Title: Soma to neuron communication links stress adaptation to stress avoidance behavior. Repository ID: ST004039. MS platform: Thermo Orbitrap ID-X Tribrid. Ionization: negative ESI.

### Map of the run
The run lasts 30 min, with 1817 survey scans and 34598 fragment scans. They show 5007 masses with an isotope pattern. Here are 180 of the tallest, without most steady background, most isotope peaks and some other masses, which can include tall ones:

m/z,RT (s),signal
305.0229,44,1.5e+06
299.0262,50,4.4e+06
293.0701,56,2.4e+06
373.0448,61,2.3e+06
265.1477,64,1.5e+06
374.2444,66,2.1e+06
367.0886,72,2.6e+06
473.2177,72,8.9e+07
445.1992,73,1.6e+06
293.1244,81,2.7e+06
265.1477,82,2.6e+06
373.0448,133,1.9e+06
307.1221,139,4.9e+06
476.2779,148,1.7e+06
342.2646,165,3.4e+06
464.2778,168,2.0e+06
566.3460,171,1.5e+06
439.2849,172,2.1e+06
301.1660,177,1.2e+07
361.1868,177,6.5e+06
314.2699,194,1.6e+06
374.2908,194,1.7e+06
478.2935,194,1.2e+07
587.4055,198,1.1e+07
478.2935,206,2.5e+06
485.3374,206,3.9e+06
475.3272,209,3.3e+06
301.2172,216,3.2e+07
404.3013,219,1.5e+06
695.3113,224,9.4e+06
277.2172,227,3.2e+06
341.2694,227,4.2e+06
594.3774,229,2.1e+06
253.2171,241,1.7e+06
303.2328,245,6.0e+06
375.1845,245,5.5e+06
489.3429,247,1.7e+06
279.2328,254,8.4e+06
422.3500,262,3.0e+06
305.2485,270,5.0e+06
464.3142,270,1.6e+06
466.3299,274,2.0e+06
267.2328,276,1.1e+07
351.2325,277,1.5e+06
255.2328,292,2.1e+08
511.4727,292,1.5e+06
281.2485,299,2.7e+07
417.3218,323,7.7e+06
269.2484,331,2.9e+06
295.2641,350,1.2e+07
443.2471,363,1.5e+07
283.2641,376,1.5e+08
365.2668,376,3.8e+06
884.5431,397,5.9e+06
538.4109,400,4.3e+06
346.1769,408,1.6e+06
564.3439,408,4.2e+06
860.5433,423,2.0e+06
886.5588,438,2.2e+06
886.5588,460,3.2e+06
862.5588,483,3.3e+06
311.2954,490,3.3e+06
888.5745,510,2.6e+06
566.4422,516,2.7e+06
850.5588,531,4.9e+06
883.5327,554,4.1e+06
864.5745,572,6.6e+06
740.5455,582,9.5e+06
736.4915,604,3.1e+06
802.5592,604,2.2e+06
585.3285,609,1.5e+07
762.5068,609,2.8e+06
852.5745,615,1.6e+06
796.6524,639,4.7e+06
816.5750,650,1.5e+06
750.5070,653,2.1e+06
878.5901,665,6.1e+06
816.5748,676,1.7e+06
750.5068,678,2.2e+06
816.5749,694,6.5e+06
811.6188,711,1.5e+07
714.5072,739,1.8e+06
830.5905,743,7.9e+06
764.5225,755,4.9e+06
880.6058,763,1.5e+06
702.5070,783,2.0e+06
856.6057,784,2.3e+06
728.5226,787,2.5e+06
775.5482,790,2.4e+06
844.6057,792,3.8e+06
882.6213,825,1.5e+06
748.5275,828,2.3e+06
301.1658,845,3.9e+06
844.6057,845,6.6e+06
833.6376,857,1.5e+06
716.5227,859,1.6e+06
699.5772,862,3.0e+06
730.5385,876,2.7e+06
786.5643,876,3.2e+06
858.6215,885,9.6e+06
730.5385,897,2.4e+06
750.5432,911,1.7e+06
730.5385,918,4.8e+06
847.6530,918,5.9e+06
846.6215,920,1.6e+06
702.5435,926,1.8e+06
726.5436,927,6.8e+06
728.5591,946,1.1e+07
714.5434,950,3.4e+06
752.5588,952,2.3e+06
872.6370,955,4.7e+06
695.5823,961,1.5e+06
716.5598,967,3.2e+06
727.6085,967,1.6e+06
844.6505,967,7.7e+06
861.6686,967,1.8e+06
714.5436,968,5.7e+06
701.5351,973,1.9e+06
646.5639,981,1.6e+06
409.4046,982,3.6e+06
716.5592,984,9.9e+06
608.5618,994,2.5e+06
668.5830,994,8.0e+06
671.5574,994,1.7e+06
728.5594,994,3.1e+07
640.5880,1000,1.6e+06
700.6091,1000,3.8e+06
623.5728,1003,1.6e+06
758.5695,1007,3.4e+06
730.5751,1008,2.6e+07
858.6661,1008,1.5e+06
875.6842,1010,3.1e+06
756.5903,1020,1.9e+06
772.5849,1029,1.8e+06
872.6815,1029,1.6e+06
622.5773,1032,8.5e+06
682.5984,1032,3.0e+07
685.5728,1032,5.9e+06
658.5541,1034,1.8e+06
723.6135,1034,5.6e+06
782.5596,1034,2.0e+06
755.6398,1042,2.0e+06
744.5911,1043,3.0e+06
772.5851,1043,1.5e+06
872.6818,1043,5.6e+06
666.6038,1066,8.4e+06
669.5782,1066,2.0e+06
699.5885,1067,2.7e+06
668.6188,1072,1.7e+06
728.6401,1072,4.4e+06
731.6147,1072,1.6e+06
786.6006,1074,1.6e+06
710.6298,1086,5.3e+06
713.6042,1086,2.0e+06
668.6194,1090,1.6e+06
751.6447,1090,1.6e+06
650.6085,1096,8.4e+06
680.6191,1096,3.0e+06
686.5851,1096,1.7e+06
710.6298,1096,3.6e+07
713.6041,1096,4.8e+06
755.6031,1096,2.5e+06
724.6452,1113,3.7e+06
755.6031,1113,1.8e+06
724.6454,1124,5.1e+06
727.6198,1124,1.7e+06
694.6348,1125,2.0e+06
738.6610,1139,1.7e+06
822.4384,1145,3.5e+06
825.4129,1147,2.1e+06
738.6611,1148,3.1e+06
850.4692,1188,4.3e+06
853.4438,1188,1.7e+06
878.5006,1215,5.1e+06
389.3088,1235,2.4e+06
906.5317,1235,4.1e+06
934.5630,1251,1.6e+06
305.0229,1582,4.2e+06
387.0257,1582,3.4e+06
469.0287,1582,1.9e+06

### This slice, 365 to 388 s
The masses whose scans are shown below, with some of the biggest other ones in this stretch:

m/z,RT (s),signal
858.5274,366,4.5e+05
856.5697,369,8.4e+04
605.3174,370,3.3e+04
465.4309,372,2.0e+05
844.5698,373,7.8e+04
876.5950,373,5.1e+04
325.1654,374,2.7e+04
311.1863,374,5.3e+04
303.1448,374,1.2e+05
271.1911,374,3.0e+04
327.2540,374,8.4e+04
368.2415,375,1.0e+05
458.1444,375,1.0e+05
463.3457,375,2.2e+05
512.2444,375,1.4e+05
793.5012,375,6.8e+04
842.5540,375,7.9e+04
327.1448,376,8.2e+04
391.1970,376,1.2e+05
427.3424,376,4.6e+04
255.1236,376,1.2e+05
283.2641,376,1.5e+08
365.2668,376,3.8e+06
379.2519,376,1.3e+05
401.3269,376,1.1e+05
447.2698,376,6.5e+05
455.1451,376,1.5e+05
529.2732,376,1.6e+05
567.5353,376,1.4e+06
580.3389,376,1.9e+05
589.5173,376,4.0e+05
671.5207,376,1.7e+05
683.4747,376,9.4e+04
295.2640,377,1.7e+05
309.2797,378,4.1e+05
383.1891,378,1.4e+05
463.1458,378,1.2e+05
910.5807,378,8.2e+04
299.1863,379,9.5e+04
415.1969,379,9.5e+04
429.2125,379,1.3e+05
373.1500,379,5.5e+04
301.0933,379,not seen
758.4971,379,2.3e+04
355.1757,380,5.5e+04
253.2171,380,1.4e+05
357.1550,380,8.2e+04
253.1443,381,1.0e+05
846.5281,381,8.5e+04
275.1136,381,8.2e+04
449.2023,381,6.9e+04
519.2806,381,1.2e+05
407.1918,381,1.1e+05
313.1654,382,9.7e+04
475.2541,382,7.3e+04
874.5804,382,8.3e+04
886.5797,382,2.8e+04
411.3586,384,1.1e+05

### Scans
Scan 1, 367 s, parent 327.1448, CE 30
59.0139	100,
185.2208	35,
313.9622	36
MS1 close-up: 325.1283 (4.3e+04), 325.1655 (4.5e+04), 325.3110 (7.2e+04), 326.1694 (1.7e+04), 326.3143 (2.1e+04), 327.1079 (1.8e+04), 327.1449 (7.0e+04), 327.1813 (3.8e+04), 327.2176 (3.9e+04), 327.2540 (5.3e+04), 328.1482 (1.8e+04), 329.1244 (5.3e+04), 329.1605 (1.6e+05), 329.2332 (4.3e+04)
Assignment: Best ion formula, uncertain: C16H23O7-. This scan alone may not settle the call. Confidence 0.86. The spectrum may be mixed.
Peak assignments:
- 59.0139 = C2H3O2-

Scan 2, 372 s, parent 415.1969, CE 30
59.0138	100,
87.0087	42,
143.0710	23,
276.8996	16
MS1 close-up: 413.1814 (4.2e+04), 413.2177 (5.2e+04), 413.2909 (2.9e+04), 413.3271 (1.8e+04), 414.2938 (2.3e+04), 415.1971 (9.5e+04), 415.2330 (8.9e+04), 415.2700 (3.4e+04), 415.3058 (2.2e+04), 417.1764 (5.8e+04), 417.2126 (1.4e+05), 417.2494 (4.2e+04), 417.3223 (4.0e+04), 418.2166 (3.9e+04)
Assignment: Best ion formula, uncertain: C20H31O9-. Confidence 0.71. The spectrum may be mixed.
Peak assignments:
- 143.0710 = C7H11O3-
- 87.0087 = C3H3O3-
- 59.0138 = C2H3O2-

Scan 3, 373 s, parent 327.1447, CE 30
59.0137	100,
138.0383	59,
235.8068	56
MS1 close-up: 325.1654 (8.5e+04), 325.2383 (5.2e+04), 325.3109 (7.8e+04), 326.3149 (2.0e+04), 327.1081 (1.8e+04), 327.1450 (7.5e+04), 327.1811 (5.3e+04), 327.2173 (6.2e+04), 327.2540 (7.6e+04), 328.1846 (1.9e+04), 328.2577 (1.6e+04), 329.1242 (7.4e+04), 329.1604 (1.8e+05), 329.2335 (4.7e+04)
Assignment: Best ion formula, uncertain: C16H23O7-. This scan alone may not settle the call. The spectrum may be mixed.

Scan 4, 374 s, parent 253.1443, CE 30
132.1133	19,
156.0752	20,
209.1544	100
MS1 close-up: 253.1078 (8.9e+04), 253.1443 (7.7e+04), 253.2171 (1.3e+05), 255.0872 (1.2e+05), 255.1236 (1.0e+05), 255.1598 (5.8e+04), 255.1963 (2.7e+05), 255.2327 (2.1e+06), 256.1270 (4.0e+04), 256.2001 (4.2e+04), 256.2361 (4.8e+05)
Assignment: Likely formula C14H22O4 ([M-H]-, ion C14H21O4-). Confidence 0.86. The spectrum may be mixed.
Peak assignments:
- 209.1544 = C13H21O2- (loss of CO2)
Chance of each structure for C14H22O4 [M-H]-:
- C=C1C(=O)OC(CCCCCCCC)C1C(=O)O, p=0.26
- 4-methyl-2-octyl-5-oxo-2H-furan-3-carboxylic acid, CCCCCCCCC1OC(=O)C(C)=C1C(=O)O, p=0.03
- something else, p=0.71

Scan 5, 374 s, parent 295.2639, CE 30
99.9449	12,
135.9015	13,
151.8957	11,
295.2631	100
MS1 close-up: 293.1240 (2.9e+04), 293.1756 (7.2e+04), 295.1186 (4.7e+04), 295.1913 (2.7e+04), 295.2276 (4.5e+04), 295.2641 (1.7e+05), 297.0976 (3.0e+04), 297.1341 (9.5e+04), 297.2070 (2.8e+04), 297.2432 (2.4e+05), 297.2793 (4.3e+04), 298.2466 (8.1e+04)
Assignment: Best ion formula, uncertain: C19H35O2-. Possibly formed in the source.

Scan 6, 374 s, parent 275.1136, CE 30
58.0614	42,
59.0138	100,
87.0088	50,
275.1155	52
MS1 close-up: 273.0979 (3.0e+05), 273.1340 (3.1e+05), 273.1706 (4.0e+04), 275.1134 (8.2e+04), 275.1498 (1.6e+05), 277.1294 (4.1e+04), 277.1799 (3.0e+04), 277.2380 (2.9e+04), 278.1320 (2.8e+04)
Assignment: Best ion formula, uncertain: C12H19O7-. This scan alone may not settle the call. Confidence 0.79. The spectrum may be mixed.
Peak assignments:
- 275.1155 = C12H19O7- (precursor)
- 87.0088 = C3H3O3- (loss of C9H16O4)
- 59.0138 = C2H3O2-

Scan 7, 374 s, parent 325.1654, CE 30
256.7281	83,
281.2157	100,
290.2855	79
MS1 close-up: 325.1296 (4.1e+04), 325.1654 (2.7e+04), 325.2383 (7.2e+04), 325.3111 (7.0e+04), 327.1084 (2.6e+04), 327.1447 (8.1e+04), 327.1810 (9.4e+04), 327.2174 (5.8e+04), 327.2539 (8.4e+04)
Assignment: Best ion formula, uncertain: C17H25O6-. This ion alone may not settle the call. The spectrum may be mixed.

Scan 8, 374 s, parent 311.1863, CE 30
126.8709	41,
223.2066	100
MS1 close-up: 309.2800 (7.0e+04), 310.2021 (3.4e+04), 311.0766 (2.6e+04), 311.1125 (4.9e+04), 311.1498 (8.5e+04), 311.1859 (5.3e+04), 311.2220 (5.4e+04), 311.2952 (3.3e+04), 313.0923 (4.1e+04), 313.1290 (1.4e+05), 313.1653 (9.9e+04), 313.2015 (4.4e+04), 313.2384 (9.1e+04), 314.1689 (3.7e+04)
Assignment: Likely formula C17H28O5 ([M-H]-, ion C17H27O5-). This scan alone may not settle the call. Confidence 0.79. The spectrum may be mixed.
Peak assignments:
- 223.2066 = C15H27O- (loss of C2O4)
Chance of each structure for C17H28O5 [M-H]-:
- COC(C)(C)CCCC(C)CC=C(C(=O)O)C(C)=CC(=O)O, p=0.40
- 5-oxo-2-(1-oxododecan-2-yl)oxolane-2-carboxylic acid, CCCCCCCCCCC(C=O)C1(C(=O)O)CCC(=O)O1, p=0.04
- something else, p=0.56

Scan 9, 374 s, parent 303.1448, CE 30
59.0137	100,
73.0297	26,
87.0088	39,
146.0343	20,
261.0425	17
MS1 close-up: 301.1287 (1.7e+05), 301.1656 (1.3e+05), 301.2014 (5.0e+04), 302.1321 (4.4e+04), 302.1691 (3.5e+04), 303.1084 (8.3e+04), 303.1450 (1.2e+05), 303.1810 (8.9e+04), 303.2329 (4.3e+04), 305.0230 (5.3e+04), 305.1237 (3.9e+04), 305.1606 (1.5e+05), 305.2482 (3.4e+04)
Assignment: The ion is C14H23O7-. This scan alone may not settle the call. Confidence 0.96. The spectrum may be mixed.
Peak assignments:
- 87.0088 = C3H3O3-
- 73.0297 = C3H5O2-
- 59.0137 = C2H3O2-

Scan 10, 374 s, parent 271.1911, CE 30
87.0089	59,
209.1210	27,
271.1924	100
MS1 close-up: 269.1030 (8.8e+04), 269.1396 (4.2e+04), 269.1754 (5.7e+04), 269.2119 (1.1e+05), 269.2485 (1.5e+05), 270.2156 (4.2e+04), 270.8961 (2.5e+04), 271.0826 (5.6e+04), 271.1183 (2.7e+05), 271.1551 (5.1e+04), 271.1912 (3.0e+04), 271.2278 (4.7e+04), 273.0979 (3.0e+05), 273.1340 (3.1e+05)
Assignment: Best ion formula, uncertain: C15H27O4-. This scan alone may not settle the call. Confidence 0.89. The spectrum may be mixed.
Peak assignments:
- 271.1924 = C15H27O4- (precursor)
- 87.0089 = C3H3O3- (loss of C12H24O)

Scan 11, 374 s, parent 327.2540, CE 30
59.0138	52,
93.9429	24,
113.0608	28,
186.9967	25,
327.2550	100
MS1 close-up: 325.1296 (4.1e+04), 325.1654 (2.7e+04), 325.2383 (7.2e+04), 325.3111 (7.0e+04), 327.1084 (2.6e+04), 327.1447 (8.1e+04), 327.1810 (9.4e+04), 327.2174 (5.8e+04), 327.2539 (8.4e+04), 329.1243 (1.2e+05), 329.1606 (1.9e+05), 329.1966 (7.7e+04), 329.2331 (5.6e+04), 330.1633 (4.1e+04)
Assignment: The ion is C19H35O4-. This scan alone may not settle the call. Confidence 0.91. The spectrum may be mixed.
Peak assignments:
- 327.2550 = C19H35O4- (precursor)
- 113.0608 = C6H9O2-
- 59.0138 = C2H3O2-

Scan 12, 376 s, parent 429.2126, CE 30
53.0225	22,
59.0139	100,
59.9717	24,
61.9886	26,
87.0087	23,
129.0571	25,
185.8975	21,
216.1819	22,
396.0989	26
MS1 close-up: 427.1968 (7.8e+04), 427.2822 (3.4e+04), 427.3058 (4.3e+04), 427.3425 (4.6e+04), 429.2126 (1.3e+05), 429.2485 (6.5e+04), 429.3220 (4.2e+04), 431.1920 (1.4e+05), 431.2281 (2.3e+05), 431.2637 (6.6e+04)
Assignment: The ion is C21H33O9-. This scan alone may not settle the call.

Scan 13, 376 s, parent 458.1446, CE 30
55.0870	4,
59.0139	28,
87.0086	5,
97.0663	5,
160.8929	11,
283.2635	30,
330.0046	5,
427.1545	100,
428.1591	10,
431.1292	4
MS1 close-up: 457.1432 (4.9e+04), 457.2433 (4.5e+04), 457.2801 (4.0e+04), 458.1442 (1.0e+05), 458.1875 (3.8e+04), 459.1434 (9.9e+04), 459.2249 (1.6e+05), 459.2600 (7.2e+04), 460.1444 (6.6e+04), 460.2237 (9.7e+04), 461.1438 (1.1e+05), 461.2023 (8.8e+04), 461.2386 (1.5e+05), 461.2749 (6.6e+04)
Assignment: Not annotated.

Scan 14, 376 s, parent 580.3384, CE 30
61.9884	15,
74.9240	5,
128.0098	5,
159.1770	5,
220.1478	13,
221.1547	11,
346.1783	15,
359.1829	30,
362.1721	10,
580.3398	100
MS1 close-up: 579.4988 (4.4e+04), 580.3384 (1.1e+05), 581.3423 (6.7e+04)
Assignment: Best ion formula, uncertain: C33H46N3O6-. Confidence 0.81.
Peak assignments:
- 580.3398 = C33H46N3O6- (precursor)
- 362.1721 = C18H24N3O5-
- 346.1783 = C20H26O5-•
- 221.1547 = C14H21O2-
- 220.1478 = C14H20O2-•
- 128.0098 = C3H2N3O3-

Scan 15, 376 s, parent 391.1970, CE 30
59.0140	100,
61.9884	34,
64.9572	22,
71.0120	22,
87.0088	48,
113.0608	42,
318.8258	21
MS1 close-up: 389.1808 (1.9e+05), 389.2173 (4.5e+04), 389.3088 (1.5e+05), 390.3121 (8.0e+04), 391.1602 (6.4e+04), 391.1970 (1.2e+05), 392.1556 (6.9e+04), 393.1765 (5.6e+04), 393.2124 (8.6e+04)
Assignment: Best ion formula, uncertain: C18H31O9-. Confidence 0.66.
Peak assignments:
- 113.0608 = C6H9O2-
- 87.0088 = C3H3O3-
- 59.0140 = C2H3O2-

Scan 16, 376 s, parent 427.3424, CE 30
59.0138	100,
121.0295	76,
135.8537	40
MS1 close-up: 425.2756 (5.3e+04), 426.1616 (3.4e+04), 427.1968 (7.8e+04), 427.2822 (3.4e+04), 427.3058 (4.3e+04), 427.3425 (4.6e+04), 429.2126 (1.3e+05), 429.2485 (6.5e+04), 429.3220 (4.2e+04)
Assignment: Likely formula C24H46O3 ([M+HCOO]-, ion C25H47O5-). This ion alone may not settle the call. Confidence 0.77. The spectrum may be mixed.
Peak assignments:
- 121.0295 = C7H5O2-
- 59.0138 = C2H3O2-

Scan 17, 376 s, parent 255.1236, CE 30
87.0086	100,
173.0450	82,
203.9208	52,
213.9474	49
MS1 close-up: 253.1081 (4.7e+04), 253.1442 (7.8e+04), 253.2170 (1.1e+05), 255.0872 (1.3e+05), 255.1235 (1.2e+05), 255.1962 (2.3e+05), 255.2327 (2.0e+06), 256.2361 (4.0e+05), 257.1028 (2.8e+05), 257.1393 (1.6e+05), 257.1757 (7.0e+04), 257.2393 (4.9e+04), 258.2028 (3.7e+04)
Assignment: Best ion formula, uncertain: C13H19O5-. Confidence 0.76. The spectrum may be mixed.
Peak assignments:
- 173.0450 = C7H9O5- (loss of C6H10)
- 87.0086 = C3H3O3- (loss of C10H16O2)

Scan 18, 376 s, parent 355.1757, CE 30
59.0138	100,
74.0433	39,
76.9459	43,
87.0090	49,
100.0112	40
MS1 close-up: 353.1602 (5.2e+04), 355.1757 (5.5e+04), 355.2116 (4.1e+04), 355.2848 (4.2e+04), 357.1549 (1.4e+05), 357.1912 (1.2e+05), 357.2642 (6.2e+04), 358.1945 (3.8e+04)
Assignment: Best ion formula, uncertain: C18H27O7-. Confidence 0.86. The spectrum may be mixed.
Peak assignments:
- 87.0090 = C3H3O3-
- 59.0138 = C2H3O2-

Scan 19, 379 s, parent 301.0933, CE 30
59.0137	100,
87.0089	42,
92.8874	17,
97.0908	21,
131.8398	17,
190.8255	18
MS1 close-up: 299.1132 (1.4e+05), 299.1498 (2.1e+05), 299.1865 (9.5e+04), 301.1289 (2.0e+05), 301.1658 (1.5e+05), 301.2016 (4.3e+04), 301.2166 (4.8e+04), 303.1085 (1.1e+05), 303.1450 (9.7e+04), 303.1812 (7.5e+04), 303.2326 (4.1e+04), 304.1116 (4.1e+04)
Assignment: Ranked ion formulas (unconfirmed): C13H17O8-, score 0.24.

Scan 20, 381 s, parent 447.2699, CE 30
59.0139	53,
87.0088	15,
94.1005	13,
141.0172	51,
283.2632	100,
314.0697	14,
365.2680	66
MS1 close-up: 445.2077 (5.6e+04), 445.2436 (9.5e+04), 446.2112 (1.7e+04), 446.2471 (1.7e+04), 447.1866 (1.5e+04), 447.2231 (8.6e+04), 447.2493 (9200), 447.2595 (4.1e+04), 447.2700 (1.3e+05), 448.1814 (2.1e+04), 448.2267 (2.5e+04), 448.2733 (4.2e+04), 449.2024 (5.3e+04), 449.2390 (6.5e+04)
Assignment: Unknown. The spectrum may be mixed.

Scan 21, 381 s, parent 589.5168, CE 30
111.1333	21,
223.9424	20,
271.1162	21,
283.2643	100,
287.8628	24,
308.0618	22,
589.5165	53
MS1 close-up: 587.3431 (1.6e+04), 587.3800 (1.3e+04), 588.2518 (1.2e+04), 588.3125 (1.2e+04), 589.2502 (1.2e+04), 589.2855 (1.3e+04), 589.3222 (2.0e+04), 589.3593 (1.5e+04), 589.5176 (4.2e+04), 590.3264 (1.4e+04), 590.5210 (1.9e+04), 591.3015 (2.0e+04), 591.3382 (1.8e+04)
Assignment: Best ion formula, uncertain: C36H70NaO4-. This ion alone may not settle the call. The spectrum may be mixed.

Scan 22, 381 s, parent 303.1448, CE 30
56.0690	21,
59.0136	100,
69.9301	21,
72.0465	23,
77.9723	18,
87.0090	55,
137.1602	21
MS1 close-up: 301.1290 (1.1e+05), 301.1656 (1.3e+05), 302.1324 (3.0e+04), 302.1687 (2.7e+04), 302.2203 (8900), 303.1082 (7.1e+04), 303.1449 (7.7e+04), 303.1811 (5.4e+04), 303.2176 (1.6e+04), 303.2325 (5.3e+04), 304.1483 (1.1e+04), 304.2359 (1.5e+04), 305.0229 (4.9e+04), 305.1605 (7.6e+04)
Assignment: The ion is C14H23O7-. This scan alone may not settle the call. Confidence 0.90. The spectrum may be mixed.
Peak assignments:
- 87.0090 = C3H3O3-
- 59.0136 = C2H3O2-

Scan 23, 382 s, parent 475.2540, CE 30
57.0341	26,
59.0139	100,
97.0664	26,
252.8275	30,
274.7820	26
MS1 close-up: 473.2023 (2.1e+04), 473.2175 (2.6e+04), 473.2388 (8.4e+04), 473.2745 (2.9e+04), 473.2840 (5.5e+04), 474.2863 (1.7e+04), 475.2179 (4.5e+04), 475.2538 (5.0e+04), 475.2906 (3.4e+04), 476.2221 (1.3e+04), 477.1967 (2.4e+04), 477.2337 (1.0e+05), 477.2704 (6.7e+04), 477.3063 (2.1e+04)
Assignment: Best ion formula, uncertain: C23H39O10-. This scan alone may not settle the call. Confidence 0.81. The spectrum may be mixed.
Peak assignments:
- 97.0664 = C6H9O-
- 59.0139 = C2H3O2-
- 57.0341 = C3H5O-

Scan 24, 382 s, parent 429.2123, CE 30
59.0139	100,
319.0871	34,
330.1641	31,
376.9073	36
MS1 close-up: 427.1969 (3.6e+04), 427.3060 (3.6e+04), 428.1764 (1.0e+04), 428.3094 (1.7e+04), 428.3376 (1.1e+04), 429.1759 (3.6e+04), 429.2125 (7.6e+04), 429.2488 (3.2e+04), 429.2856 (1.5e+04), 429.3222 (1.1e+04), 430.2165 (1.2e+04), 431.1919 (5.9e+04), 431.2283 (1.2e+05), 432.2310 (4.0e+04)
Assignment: The ion is C21H33O9-. This scan alone may not settle the call. Much of the strong signal is not assigned to this ion. The spectrum may be mixed.

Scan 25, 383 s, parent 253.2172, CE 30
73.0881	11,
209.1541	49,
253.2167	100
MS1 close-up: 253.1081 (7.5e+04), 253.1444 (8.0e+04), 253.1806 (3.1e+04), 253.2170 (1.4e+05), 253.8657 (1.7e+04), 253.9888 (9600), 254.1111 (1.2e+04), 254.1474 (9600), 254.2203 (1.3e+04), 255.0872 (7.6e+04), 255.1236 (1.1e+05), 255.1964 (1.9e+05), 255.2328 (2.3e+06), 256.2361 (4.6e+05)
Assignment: Likely formula C16H30O2 ([M-H]-, ion C16H29O2-). This scan alone may not settle the call. Confidence 0.78. The spectrum may be mixed.
Peak assignments:
- 253.2167 = C16H29O2- (precursor)
- 209.1541 = C13H21O2- (loss of C3H8)

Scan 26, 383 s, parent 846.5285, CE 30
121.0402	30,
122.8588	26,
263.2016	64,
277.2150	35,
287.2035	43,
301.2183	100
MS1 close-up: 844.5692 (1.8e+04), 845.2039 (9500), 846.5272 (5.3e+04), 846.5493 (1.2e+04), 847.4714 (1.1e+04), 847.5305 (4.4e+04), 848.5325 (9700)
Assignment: [M+HCOO]- of PC 38:8, C46H76NO8P. This scan alone may not settle the call. Confidence 0.93.
Peak assignments:
- 263.2016 = C17H27O2-

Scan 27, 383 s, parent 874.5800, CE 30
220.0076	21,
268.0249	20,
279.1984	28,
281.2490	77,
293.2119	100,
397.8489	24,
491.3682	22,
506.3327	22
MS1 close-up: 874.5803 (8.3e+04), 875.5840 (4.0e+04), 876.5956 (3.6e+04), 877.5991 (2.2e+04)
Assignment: Probably PC 36:3;O2, C44H82NO10P, as [M+CH3COO]-. This scan alone may not settle the call. Confidence 0.71.
Peak assignments:
- 506.3327 = C25H48NO9-
- 293.2119 = C18H29O3-
- 281.2490 = C18H33O2-
- 279.1984 = C20H25N-•

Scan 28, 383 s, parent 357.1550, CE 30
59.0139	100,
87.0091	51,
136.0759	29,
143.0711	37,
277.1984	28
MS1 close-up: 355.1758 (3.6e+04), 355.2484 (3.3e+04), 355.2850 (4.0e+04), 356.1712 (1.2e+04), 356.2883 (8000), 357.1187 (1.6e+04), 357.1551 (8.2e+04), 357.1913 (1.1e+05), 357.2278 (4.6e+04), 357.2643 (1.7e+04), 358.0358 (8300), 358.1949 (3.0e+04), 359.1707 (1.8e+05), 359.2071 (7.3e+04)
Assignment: Best ion formula, uncertain: C17H25O8-. Confidence 0.85. The spectrum may be mixed.
Peak assignments:
- 143.0711 = C7H11O3-
- 87.0091 = C3H3O3-
- 59.0139 = C2H3O2-

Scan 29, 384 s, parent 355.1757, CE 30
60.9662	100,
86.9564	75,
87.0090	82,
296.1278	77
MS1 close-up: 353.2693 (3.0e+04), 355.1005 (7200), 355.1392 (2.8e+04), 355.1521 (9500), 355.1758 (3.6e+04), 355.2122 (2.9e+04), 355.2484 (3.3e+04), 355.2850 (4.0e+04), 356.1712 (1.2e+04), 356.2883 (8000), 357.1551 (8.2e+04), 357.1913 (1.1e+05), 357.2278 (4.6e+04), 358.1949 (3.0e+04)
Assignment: Best ion formula, uncertain: C18H27O7-. The spectrum may be mixed.

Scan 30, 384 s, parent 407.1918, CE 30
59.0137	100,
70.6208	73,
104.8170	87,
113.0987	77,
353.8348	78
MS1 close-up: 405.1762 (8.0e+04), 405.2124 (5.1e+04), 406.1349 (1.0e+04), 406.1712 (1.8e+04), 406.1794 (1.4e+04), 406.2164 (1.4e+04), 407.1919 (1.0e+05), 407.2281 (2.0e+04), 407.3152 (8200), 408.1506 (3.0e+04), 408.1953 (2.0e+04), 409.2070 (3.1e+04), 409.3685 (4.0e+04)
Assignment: Best ion formula, uncertain: C18H31O10-. Much of the strong signal is not assigned to this ion.

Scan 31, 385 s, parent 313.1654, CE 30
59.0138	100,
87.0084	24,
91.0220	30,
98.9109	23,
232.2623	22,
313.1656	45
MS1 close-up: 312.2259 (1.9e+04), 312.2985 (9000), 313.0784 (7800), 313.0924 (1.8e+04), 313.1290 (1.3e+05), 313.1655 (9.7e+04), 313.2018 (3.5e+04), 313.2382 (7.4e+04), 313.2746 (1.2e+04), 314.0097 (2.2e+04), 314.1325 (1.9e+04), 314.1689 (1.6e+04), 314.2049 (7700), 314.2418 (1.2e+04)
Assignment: Best ion formula, uncertain: C16H25O6-. Confidence 0.86. The spectrum may be mixed.
Peak assignments:
- 313.1656 = C16H25O6- (precursor)
- 87.0084 = C3H3O3-
- 59.0138 = C2H3O2-

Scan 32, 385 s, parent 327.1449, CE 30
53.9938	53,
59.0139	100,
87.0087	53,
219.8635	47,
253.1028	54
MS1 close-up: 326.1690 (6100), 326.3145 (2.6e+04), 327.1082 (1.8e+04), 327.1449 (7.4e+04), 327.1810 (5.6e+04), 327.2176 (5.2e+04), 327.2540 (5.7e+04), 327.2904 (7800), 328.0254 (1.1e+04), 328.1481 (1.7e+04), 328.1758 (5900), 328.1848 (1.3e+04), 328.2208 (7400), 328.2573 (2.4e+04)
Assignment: Best ion formula, uncertain: C16H23O7-. This scan alone may not settle the call. The spectrum may be mixed.

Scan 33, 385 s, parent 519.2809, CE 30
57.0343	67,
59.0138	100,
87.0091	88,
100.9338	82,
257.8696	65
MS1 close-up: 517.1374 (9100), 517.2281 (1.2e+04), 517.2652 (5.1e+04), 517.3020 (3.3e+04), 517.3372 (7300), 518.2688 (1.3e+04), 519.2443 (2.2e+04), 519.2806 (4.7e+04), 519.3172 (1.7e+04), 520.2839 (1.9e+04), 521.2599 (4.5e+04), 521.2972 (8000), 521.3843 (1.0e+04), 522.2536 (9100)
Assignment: Best ion formula, uncertain: C25H43O11-. This ion alone may not settle the call. Confidence 0.59.
Peak assignments:
- 87.0091 = C3H3O3-
- 59.0138 = C2H3O2-
- 57.0343 = C3H5O-

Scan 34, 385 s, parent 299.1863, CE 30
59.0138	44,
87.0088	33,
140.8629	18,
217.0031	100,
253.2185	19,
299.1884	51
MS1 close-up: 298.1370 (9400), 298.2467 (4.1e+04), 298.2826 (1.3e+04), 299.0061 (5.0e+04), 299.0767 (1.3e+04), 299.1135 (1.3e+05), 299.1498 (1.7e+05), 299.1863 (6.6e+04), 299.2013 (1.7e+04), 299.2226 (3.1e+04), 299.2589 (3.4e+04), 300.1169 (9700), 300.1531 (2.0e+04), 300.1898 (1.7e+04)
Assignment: Unassigned. The spectrum may be mixed.

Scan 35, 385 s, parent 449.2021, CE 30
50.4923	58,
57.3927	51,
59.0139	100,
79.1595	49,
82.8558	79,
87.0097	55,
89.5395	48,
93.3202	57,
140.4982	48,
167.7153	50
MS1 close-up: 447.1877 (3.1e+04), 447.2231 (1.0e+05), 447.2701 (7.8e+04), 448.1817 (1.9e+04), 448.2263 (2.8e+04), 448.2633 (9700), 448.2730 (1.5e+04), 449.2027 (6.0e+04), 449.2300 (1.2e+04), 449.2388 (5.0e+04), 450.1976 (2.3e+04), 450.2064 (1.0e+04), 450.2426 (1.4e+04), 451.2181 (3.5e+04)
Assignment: The ion is C20H33O11-. Much of the strong signal is not assigned to this ion. The spectrum may be mixed.

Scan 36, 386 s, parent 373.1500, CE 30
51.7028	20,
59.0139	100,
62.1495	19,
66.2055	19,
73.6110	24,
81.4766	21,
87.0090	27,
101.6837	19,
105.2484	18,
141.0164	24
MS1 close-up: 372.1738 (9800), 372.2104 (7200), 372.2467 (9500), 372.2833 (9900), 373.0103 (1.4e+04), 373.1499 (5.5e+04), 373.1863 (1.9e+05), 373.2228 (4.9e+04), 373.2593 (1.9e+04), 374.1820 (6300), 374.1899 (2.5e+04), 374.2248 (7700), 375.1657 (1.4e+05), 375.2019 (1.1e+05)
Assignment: Best ion formula, uncertain: C17H25O9-. Much of the strong signal is not assigned to this ion. The spectrum may be mixed.

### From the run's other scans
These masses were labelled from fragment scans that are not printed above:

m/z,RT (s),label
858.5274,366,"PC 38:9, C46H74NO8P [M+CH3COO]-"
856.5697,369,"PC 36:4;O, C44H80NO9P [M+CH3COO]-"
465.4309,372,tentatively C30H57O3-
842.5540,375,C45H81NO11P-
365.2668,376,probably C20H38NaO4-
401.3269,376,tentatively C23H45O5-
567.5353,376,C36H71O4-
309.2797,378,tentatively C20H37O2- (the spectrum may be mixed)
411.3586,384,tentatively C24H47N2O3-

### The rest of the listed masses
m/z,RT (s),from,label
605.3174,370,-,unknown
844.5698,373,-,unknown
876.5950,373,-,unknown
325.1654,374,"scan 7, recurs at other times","tentatively C17H25O6- (the spectrum may be mixed) (perhaps background, or a peak's tail)"
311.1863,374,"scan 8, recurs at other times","probably C17H28O5 [M-H]- (the spectrum may be mixed) (perhaps background, or a peak's tail)"
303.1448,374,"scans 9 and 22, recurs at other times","probably C14H23O7- (the spectrum may be mixed) (perhaps background, or a peak's tail)"
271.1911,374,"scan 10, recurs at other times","tentatively C15H27O4- (the spectrum may be mixed) (perhaps background, or a peak's tail)"
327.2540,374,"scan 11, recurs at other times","probably C19H35O4- (the spectrum may be mixed) (perhaps background, or a peak's tail)"
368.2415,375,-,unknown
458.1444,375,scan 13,unknown
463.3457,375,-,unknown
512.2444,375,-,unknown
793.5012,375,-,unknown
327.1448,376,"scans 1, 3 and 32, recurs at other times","tentatively C16H23O7- (the spectrum may be mixed) (perhaps background, or a peak's tail)"
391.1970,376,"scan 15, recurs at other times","tentatively C18H31O9- (perhaps background, or a peak's tail)"
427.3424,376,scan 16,probably C24H46O3 [M+HCOO]- (the spectrum may be mixed)
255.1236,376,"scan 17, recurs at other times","tentatively C13H19O5- (the spectrum may be mixed) (perhaps background, or a peak's tail)"
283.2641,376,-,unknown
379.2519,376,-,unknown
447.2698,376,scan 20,unknown
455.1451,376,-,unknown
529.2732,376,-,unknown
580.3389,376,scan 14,tentatively C33H46N3O6-
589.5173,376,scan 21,tentatively C36H70NaO4- (the spectrum may be mixed)
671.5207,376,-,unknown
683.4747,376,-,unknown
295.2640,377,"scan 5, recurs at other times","tentatively C19H35O2- (perhaps background, or a peak's tail)"
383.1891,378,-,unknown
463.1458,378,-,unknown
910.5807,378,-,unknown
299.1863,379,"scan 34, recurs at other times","unknown (perhaps background, or a peak's tail)"
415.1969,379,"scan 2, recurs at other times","tentatively C20H31O9- (the spectrum may be mixed) (perhaps background, or a peak's tail)"
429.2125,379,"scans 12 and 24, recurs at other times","probably C21H33O9- (perhaps background, or a peak's tail)"
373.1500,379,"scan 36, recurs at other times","tentatively C17H25O9- (the spectrum may be mixed) (perhaps background, or a peak's tail)"
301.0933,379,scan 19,unknown
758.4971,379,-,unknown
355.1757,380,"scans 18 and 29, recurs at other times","tentatively C18H27O7- (the spectrum may be mixed) (perhaps background, or a peak's tail)"
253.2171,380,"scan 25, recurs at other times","probably C16H30O2 [M-H]- (the spectrum may be mixed) (perhaps background, or a peak's tail)"
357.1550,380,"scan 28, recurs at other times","tentatively C17H25O8- (the spectrum may be mixed) (perhaps background, or a peak's tail)"
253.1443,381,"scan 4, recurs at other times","probably C14H22O4 [M-H]- (the spectrum may be mixed) (perhaps background, or a peak's tail)"
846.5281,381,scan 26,"likely PC 38:8, C46H76NO8P [M+HCOO]-"
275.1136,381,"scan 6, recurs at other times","tentatively C12H19O7- (the spectrum may be mixed) (perhaps background, or a peak's tail)"
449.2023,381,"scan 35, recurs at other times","probably C20H33O11- (the spectrum may be mixed) (perhaps background, or a peak's tail)"
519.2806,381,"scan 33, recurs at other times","tentatively C25H43O11- (perhaps background, or a peak's tail)"
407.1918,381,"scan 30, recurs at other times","tentatively C18H31O10- (the spectrum may be mixed) (perhaps background, or a peak's tail)"
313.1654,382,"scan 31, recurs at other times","tentatively C16H25O6- (the spectrum may be mixed) (perhaps background, or a peak's tail)"
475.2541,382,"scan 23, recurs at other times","tentatively C23H39O10- (the spectrum may be mixed) (perhaps background, or a peak's tail)"
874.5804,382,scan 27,"likely PC 36:3;O2, C44H82NO10P [M+CH3COO]-"
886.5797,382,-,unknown